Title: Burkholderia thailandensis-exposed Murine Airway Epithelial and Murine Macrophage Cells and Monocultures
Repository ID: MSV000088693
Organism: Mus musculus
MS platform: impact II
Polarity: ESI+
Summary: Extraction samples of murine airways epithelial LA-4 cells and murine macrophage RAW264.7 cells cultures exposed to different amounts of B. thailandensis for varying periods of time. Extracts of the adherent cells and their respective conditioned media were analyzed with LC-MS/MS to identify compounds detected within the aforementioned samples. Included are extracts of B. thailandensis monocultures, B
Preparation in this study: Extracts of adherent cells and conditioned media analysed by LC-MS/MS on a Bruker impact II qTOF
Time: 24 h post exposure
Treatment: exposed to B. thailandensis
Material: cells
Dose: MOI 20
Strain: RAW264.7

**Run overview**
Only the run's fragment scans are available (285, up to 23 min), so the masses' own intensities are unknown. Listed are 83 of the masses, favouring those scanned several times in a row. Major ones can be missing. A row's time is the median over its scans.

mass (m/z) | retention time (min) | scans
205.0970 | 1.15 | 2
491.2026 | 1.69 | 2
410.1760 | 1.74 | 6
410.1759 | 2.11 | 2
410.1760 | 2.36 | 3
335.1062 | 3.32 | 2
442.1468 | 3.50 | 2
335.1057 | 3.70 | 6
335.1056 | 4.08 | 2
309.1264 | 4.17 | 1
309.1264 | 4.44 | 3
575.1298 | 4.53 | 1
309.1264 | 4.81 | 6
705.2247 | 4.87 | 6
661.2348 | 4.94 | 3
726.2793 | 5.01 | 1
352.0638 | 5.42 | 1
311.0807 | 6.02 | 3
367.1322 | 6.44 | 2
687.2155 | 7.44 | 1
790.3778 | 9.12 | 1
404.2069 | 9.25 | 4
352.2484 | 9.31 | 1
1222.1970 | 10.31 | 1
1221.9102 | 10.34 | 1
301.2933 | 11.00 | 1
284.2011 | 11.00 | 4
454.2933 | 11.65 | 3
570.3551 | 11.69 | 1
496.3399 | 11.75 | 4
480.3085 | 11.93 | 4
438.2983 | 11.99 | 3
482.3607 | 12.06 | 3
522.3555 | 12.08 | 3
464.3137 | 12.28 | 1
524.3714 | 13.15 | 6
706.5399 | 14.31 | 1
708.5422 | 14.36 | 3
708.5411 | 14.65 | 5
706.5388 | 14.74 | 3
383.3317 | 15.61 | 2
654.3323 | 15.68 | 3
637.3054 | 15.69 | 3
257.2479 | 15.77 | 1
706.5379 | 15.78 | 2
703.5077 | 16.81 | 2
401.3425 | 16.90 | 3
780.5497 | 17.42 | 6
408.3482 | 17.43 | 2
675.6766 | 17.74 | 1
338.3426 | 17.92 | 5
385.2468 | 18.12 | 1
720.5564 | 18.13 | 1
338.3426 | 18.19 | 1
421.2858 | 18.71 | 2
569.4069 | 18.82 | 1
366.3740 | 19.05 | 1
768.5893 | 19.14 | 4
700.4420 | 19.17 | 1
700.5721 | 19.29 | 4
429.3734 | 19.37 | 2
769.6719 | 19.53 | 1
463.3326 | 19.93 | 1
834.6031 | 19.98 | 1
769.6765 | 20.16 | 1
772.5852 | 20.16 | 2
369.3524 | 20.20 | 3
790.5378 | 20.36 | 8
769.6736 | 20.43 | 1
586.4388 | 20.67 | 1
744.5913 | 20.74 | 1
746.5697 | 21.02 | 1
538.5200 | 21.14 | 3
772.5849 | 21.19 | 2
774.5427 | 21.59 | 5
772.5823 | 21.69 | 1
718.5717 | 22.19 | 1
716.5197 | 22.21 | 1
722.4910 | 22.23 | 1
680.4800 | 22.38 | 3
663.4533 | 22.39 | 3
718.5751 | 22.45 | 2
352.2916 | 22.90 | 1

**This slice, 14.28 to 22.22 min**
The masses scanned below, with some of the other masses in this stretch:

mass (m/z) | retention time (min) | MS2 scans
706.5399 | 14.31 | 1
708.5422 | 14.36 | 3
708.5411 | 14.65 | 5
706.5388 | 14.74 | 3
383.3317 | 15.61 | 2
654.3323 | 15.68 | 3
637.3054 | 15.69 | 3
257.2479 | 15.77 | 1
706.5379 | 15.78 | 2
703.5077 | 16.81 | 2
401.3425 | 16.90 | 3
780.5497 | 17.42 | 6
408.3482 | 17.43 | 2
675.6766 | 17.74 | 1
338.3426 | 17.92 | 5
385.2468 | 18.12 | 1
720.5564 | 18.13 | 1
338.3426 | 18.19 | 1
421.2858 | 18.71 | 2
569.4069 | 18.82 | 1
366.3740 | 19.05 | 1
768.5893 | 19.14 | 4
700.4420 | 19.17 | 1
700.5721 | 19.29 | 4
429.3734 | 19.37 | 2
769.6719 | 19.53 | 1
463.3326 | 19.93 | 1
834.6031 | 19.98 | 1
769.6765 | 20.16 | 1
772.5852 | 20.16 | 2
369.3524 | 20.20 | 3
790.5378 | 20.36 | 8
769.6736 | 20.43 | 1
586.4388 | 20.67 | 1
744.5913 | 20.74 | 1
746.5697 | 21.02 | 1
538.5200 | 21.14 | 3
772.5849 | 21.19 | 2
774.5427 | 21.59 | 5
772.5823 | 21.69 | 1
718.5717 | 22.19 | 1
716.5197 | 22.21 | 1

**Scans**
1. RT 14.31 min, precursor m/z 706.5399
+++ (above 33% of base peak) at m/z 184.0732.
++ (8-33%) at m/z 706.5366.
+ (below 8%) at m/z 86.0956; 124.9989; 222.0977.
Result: [M+H]+ of PC 30:0, C38H76NO8P. Estimated probability 0.93.

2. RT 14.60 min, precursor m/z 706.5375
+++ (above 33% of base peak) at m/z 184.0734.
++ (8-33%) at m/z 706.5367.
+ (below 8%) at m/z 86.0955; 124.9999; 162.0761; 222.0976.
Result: [M+H]+ of PC 30:0, C38H76NO8P (rule-based lipid annotation).
Assigned peaks: 86.0955 = C5H12N+ | 162.0761 = C6H12NO4+ | 706.5367 = C38H77NO8P+ precursor

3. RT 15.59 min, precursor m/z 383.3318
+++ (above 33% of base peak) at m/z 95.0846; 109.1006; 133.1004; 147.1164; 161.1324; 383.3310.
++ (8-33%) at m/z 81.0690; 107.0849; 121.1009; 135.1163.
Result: The ion is C27H43O+. Estimated probability 1.00. Class: Steroids and steroid derivatives.
Assigned peaks: 81.0690 = C6H9+ | 95.0846 = C7H11+ | 107.0849 = C8H11+ | 109.1006 = C8H13+ | 121.1009 = C9H13+ | 133.1004 = C10H13+ | 135.1163 = C10H15+ | 147.1164 = C11H15+ | 161.1324 = C12H17+ | 383.3310 = C27H43O+ precursor
Structure candidates for C27H46O3 [M+H-2H2O]+, most likely first: Dihydroxycholesterol, CC(CCCC(C)C1CCC2C3CC=C4CC(O)CCC4(C)C3CCC12C)C(O)O 6% | CC(CCCC(C)C1CCC2C3CC=C4CC(O)CCC4(C)C3CCC12C)COO 4% | other 90%

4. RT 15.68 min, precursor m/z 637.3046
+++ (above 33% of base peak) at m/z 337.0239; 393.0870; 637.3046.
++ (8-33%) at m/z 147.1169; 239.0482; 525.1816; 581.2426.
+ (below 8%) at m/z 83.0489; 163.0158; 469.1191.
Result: Tentative composition C33H51O8P2+. This ion alone may not settle the call.

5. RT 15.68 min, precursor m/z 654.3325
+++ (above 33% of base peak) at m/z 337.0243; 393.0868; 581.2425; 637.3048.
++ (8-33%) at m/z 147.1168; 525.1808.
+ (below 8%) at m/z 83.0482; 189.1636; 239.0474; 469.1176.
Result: Tentative composition C33H54NO8P2+.

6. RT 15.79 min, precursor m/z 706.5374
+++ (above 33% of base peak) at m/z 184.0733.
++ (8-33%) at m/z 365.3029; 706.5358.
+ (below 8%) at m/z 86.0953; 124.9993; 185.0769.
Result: Lipid: PC 30:0 (C38H76NO8P, [M+H]+).
Assigned peaks: 86.0953 = C5H12N+ | 124.9993 = C2H6O4P+ | 365.3029 = C23H41O3+ | 706.5358 = C38H77NO8P+ precursor

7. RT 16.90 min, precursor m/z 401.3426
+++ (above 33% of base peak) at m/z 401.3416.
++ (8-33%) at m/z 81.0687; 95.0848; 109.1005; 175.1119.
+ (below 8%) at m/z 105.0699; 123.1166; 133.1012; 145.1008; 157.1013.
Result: [M+H]+ of C27H44O2; best candidate, uncertain: 7-Oxocholesterol, CC(C)CCCC(C)C1CCC2C3C(=O)C=C4CC(O)CCC4(C)C3CCC12C. Estimated probability 0.59. Class: Steroids and steroid derivatives.
Assigned peaks: 81.0687 = C6H9+ | 95.0848 = C7H11+ | 105.0699 = C8H9+ | 109.1005 = C8H13+ | 123.1166 = C9H15+ | 133.1012 = C10H13+ | 145.1008 = C11H13+ | 401.3416 = C27H45O2+ precursor
Structure candidates for C27H44O2 [M+H]+, most likely first: 7-Oxocholesterol, CC(C)CCCC(C)C1CCC2C3C(=O)C=C4CC(O)CCC4(C)C3CCC12C 59% | other 41%

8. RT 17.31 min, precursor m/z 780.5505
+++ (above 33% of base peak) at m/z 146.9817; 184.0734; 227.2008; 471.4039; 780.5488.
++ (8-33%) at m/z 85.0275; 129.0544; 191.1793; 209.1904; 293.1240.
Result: Tentative composition C42H80NNaO8P+. The call may need more than this one scan. Estimated probability 0.68.
Assigned peaks: 85.0275 = C4H5O2+ | 129.0544 = C6H9O3+ | 146.9817 = C2H5NaO4P+ | 191.1793 = C14H23+ | 293.1240 = C15H19NO5+• | 471.4039 = C31H53NO2+• | 780.5488 = C42H80NNaO8P+ precursor

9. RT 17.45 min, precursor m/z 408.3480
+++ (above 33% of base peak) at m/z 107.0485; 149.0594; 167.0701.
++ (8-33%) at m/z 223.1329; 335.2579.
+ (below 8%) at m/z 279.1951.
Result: [M+NH4]+ of C25H42O3; probably Octyl-3,5-di-tert-butyl-4-hydroxyhydrocinnamate, CCCCCCCCOC(=O)CCc1cc(C(C)(C)C)c(O)c(C(C)(C)C)c1 or a near isomer. Estimated probability 0.78.
Assigned peaks: 107.0485 = C7H7O+ | 149.0594 = C9H9O2+ | 167.0701 = C9H11O3+
Structure candidates for C25H42O3 [M+NH4]+, most likely first: Octyl-3,5-di-tert-butyl-4-hydroxyhydrocinnamate, CCCCCCCCOC(=O)CCc1cc(C(C)(C)C)c(O)c(C(C)(C)C)c1 40% | 2-ethylhexyl 3-(3,5-ditert-butyl-4-hydroxyphenyl)propanoate, CCCCC(CC)COC(=O)CCc1cc(C(C)(C)C)c(O)c(C(C)(C)C)c1 9% | CC(C)CCCCCOC(=O)CCc1cc(C(C)(C)C)c(O)c(C(C)(C)C)c1 3% | other 48%

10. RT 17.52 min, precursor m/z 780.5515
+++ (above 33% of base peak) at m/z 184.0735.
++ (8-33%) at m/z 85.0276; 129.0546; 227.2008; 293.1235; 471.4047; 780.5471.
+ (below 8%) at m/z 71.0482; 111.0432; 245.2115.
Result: PC 36:5, C44H78NO8P, [M+H]+; phosphatidylcholine by its class-specific fragments. Only the total of carbons and double bonds is known.
Assigned peaks: 85.0276 = C4H5O2+ | 111.0432 = C6H7O2+ | 129.0546 = C6H9O3+ | 471.4047 = C31H53NO2+• | 780.5471 = C44H79NO8P+ precursor

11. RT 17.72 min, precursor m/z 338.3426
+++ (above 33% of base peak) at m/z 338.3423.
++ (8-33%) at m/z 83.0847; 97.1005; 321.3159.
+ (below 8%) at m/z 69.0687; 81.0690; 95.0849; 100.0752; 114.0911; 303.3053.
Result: By mass alone: 114.0911 C6H12NO+, 100.0752 C5H10NO+, 97.1005 C7H13+, 95.0849 C7H11+, 83.0847 C6H11+, 81.0690 C6H9+.

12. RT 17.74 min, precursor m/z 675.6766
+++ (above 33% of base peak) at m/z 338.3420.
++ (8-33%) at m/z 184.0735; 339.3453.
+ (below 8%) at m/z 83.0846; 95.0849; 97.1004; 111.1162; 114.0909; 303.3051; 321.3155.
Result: The ion is C44H87N2O2+. A better scan would help confirm this.

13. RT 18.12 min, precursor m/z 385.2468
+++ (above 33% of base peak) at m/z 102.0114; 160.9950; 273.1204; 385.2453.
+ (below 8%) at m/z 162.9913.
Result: C19H37N4S2+; most likely C19H36N4S2 as [M+H]+. No structure assigned. A better scan would help confirm this. Estimated probability 0.78.
Structure candidates for C19H36N4S2 [M+H]+, most likely first: 4,6-bis(octylsulfanyl)-1,3,5-triazin-2-amine, CCCCCCCCSc1nc(N)nc(SCCCCCCCC)n1 20% | 6-(dioctylamino)-1H-1,3,5-triazine-2,4-dithione, CCCCCCCCN(CCCCCCCC)c1nc(=S)[nH]c(=S)[nH]1 11% | other 69%

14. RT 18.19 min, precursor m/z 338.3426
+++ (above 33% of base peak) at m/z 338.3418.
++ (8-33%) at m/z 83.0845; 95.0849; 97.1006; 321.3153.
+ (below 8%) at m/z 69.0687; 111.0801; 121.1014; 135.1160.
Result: The ion is C22H44NO+. Estimated probability 1.00. Class: Fatty Acyls.
Assigned peaks: 69.0687 = C5H9+ | 83.0845 = C6H11+ | 95.0849 = C7H11+ | 97.1006 = C7H13+ | 111.0801 = C7H11O+ | 121.1014 = C9H13+ | 135.1160 = C10H15+ | 338.3418 = C22H44NO+ precursor

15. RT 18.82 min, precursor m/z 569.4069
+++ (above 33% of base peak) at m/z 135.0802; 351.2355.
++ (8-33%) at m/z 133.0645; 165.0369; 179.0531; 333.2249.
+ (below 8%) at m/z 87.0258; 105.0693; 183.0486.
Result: Tentative composition C33H61O3S2+. Estimated probability 0.65.
Assigned peaks: 105.0693 = C8H9+ | 133.0645 = C9H9O+ | 135.0802 = C9H11O+ | 165.0369 = C9H9OS+ | 351.2355 = C18H39O2S2+
Structure candidates for C33H60O3S2 [M+H]+, most likely first: Cc1cc(CSCCCCCCCCCCCCO)cc(CSCCCCCCCCCCCCO)c1O (in silico) 14% | other 86%

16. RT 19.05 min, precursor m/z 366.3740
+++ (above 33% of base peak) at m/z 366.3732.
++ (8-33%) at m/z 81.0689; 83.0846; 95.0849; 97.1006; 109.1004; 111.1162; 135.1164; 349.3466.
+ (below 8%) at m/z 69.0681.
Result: The ion is C24H48NO+. Estimated probability 1.00.
Assigned peaks: 81.0689 = C6H9+ | 83.0846 = C6H11+ | 95.0849 = C7H11+ | 97.1006 = C7H13+ | 109.1004 = C8H13+ | 111.1162 = C8H15+ | 135.1164 = C10H15+ | 366.3732 = C24H48NO+ precursor

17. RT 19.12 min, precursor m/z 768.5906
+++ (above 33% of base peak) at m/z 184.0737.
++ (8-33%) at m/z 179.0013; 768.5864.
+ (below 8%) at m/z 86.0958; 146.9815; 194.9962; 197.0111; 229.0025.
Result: C44H83NO7P+; most likely C44H82NO7P as [M+H]+. No structure assigned. A better scan would help confirm this. Estimated probability 0.74.
Assigned peaks: 86.0958 = C5H12N+ | 768.5864 = C44H83NO7P+ precursor

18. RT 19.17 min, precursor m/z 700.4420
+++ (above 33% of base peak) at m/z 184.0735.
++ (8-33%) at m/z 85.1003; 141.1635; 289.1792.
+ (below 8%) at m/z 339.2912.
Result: By mass alone: 141.1635 C10H21+, 85.1003 C6H13+.

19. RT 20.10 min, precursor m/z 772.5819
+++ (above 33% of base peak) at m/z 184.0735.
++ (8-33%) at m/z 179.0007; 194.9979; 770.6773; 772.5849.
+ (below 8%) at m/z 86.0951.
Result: Level 4: C43H83NO8P+.
Assigned peaks: 86.0951 = C5H12N+ | 772.5849 = C43H83NO8P+ precursor

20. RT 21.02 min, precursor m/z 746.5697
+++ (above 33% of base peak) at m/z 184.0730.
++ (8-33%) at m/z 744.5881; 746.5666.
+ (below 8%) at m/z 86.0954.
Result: C41H81NO8P+; most likely C41H80NO8P as [M+H]+. No structure assigned. Estimated probability 0.95. Class: Glycerophospholipids.

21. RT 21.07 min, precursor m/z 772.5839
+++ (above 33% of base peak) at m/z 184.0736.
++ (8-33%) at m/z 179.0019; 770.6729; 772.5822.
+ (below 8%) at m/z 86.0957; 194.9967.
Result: Level 4: C43H83NO8P+.
Assigned peaks: 86.0957 = C5H12N+ | 772.5822 = C43H83NO8P+ precursor

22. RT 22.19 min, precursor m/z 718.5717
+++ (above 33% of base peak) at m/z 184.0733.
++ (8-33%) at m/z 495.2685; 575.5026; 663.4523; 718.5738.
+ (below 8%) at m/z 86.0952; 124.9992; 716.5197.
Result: Lipid: PC O-32:1 (C40H80NO7P, [M+H]+).

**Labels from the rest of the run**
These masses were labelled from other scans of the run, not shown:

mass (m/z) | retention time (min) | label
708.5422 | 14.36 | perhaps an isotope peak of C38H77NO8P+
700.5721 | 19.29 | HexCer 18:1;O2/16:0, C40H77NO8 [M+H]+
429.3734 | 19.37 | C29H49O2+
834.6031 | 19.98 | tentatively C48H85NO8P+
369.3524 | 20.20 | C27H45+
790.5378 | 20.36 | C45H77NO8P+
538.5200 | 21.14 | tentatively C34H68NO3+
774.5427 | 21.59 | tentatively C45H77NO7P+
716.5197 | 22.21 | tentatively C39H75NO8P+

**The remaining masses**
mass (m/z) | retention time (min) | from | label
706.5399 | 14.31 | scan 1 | PC 30:0, C38H76NO8P [M+H]+
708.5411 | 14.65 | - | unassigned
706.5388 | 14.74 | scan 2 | PC 30:0, C38H76NO8P [M+H]+
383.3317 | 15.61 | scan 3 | C27H43O+
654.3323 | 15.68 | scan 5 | tentatively C33H54NO8P2+
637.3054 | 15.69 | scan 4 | tentatively C33H51O8P2+
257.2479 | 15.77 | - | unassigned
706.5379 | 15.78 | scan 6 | PC 30:0, C38H76NO8P [M+H]+
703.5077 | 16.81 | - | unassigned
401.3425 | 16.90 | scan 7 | tentatively 7-Oxocholesterol, C27H44O2 [M+H]+
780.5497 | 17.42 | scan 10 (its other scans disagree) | PC 36:5, C44H78NO8P [M+H]+
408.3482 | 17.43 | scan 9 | likely Octyl-3,5-di-tert-butyl-4-hydroxyhydrocinnamate or an isomer, C25H42O3 [M+NH4]+, usually a lab contaminant
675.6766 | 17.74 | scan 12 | probably C44H87N2O2+
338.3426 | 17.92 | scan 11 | unassigned
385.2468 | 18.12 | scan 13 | probably C19H36N4S2 [M+H]+
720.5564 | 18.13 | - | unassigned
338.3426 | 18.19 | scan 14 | C22H44NO+
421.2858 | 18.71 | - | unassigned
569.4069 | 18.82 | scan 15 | tentatively C33H61O3S2+
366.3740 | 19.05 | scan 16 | C24H48NO+
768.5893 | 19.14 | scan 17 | probably C44H82NO7P [M+H]+
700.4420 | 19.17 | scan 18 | unassigned
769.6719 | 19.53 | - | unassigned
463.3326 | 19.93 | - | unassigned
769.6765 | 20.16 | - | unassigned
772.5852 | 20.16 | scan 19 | C43H83NO8P+
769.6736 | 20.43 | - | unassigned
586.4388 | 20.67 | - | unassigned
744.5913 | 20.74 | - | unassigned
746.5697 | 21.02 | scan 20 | probably C41H80NO8P [M+H]+
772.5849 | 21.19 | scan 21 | C43H83NO8P+
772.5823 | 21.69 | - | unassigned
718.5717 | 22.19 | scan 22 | PC O-32:1, C40H80NO7P [M+H]+